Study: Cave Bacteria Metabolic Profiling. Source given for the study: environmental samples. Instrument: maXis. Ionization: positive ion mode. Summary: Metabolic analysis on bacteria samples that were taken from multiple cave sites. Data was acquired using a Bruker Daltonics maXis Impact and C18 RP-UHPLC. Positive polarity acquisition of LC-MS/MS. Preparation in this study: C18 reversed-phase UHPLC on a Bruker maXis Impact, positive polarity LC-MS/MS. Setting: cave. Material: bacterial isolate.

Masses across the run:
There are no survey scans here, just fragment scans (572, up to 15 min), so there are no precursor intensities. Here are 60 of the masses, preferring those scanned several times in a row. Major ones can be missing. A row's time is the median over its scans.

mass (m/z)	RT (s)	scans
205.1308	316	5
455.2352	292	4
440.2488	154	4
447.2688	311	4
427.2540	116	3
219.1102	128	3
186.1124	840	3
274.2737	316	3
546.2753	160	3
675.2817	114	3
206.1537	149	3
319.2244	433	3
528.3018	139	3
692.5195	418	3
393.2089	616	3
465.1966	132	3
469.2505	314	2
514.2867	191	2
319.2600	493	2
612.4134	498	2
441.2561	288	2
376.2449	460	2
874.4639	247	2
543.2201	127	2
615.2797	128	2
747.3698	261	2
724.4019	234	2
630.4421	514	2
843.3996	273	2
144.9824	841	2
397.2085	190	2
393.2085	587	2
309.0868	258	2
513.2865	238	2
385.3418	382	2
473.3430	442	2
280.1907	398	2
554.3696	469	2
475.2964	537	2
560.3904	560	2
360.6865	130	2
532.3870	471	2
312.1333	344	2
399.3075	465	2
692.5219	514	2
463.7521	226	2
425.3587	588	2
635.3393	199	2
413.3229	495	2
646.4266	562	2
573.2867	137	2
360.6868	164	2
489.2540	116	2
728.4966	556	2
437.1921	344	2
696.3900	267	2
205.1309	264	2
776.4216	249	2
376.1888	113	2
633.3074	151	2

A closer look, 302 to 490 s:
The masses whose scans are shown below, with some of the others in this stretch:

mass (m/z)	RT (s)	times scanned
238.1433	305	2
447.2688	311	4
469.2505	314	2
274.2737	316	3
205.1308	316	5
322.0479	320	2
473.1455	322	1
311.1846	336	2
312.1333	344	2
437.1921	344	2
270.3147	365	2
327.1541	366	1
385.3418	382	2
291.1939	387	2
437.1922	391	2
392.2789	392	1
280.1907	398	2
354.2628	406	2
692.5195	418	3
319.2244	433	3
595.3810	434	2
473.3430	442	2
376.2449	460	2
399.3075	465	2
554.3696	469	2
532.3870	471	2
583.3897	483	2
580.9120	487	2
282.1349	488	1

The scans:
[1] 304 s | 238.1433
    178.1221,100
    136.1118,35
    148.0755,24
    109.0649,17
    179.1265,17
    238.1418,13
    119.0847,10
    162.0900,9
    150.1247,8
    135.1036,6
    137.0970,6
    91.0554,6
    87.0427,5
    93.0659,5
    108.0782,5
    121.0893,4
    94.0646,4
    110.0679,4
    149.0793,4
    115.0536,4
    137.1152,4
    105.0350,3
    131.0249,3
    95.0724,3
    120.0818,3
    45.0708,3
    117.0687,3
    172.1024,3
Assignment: Ion C13H20NO3+, likely [M+H]+ of C13H19NO3; structure open.
Assigned peaks:
- 87.0427 = C4H7O2+ (loss of C9H13NO)
- 91.0554 = C7H7+ (loss of C6H13NO3)
- 94.0646 = C6H8N+ (loss of C7H12O3)
- 109.0649 = C7H9O+ (loss of C6H11NO2)
- 119.0847 = C9H11+ (loss of C4H9NO3)
- 136.1118 = C9H14N+ (loss of C4H6O3)
- 137.0970 = C9H13O+ (loss of C4H7NO2)
- 148.0755 = C9H10NO+ (loss of C4H10O2)
- 162.0900 = C10H12NO+ (loss of C3H8O2)
- 178.1221 = C11H16NO+ (loss of C2H4O2)
- 238.1418 = precursor

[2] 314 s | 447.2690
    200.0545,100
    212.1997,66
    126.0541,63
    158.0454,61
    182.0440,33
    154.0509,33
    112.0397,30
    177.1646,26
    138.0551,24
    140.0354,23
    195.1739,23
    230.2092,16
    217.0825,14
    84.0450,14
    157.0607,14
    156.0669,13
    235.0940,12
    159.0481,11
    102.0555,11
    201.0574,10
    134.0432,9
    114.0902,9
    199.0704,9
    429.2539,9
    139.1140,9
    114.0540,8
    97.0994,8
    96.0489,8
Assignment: Small ions: 102.0555 C4H8NO2+, 97.0994 C7H13+, 84.0450 C4H6NO+.

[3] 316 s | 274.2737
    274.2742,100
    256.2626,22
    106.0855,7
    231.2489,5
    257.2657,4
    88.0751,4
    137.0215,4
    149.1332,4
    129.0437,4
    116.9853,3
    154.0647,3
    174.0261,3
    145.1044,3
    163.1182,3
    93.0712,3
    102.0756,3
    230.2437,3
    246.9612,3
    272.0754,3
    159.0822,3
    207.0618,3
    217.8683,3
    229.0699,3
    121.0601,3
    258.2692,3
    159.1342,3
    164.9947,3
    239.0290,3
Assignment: Best ion formula, uncertain: C16H36NO2+.

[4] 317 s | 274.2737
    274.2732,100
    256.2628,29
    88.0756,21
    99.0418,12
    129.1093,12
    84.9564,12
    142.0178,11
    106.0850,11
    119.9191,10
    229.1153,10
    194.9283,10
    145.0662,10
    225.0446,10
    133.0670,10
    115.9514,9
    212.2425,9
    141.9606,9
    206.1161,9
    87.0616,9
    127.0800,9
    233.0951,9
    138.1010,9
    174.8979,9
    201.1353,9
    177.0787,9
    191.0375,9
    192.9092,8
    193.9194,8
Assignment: Best ion formula, uncertain: C16H36NO2+.

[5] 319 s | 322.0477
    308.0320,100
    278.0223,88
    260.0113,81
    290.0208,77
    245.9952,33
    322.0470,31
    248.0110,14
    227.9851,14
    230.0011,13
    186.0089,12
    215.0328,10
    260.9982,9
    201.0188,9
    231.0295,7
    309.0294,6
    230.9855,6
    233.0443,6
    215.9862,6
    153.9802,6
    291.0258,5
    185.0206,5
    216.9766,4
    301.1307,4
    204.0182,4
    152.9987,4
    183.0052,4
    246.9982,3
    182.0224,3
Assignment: Ranked ion formulas (unconfirmed): C13H12N3O5S+ 0.19. Neutral losses: CH4O to 290.0208.

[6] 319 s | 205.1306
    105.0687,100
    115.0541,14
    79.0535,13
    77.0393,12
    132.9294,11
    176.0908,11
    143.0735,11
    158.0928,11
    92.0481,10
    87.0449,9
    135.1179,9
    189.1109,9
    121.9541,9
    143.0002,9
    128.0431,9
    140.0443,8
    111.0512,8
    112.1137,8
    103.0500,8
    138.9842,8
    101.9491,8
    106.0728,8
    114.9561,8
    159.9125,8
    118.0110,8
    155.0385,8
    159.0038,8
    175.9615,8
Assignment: Small ions: 135.1179 C10H15+, 112.1137 C7H14N+.

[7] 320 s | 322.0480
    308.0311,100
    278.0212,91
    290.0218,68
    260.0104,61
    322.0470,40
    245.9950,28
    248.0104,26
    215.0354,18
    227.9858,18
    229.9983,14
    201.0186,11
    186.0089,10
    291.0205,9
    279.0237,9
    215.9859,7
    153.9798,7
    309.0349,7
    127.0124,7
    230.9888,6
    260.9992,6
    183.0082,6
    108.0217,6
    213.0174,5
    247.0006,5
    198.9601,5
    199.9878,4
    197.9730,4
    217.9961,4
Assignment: Ranked ion formulas (unconfirmed): C13H12N3O5S+ 0.43. Neutral losses: CH4O to 290.0218.

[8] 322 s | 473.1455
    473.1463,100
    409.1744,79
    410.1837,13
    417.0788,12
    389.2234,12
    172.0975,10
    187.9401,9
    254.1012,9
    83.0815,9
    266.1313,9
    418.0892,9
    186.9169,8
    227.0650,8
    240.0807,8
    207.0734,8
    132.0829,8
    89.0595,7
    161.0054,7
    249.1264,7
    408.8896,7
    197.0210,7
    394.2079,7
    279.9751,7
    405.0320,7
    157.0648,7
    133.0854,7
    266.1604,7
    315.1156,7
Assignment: Ranked ion formulas (unconfirmed): C21H27N2NaO7P+ 0.11. Small ions: 89.0595 C4H9O2+.

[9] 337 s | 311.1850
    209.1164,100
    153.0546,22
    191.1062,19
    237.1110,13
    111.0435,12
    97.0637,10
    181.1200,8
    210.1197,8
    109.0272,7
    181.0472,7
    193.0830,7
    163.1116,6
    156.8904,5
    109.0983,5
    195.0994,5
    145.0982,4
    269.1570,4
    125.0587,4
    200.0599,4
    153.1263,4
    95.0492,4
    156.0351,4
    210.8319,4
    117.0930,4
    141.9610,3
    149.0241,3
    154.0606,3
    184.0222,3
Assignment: Ion C17H27O5+, likely [M+H]+ of C17H26O5; structure open.
Assigned peaks:
- 97.0637 = C6H9O+
- 109.0272 = C6H5O2+
- 111.0435 = C6H7O2+
- 125.0587 = C7H9O2+ (loss of C10H18O3)
- 153.0546 = C8H9O3+ (loss of C9H18O2)
- 153.1263 = C10H17O+ (loss of C7H10O4)
- 163.1116 = C11H15O+ (loss of C6H12O4)
- 191.1062 = C12H15O2+ (loss of C5H12O3)
- 195.0994 = C11H15O3+ (loss of C6H12O2)
- 209.1164 = C12H17O3+ (loss of C5H10O2)
- 237.1110 = C13H17O4+ (loss of C4H10O)

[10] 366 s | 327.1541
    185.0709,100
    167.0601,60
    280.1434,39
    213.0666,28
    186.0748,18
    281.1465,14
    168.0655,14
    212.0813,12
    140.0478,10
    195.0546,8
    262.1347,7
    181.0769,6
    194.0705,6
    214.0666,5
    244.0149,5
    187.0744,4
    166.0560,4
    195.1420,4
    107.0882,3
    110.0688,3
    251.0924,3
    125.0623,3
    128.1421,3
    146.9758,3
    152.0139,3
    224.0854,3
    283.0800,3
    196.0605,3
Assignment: Ion C18H20N3O3+, likely [M+H]+ of C18H19N3O3; structure open. The selected precursor is its M+1 isotope peak.

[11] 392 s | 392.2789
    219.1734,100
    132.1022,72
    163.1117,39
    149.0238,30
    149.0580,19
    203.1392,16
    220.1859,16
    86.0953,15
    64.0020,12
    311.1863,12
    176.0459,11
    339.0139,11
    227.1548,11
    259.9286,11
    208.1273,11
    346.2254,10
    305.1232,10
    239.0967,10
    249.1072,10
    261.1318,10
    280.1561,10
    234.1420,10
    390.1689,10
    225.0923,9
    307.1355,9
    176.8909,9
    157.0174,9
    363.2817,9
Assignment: Best ion formula, uncertain: C23H38NO4+.
Assigned peaks:
- 86.0953 = C5H12N+
- 132.1022 = C6H14NO2+
- 149.0238 = C8H5O3+
- 149.0580 = C9H9O2+
- 163.1117 = C11H15O+
- 219.1734 = C15H23O+ (loss of C8H15NO3)
- 280.1561 = C15H22NO4+ (loss of C8H16)

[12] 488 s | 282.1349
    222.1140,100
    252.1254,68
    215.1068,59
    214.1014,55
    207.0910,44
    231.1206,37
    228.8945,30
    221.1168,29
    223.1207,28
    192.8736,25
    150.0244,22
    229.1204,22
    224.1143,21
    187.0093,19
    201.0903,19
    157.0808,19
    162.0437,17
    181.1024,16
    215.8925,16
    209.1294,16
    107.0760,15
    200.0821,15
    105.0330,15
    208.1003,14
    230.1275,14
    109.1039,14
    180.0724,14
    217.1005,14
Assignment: Neutral losses: CH2O to 252.1254, C2H4O2 to 222.1140.

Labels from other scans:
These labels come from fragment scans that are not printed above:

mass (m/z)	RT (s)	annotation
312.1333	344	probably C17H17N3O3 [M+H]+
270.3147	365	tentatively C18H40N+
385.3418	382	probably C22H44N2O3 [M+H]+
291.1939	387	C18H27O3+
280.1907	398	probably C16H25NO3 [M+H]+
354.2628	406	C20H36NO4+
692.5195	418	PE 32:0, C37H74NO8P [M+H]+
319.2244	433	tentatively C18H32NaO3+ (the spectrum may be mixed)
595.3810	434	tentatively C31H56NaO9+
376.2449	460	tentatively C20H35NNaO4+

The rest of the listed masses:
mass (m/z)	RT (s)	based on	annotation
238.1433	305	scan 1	probably C13H19NO3 [M+H]+
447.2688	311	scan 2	not assigned
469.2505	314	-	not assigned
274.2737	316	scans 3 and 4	tentatively C16H36NO2+
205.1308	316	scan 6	not assigned
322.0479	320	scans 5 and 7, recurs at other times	not assigned (perhaps background, or a peak's tail)
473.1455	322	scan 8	not assigned
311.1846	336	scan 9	probably C17H26O5 [M+H]+
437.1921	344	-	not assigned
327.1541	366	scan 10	perhaps an isotope peak of C18H20N3O3+
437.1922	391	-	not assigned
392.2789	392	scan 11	tentatively C23H38NO4+
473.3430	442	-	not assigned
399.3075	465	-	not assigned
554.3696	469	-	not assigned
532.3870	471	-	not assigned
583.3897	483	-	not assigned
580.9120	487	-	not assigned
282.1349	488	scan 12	not assigned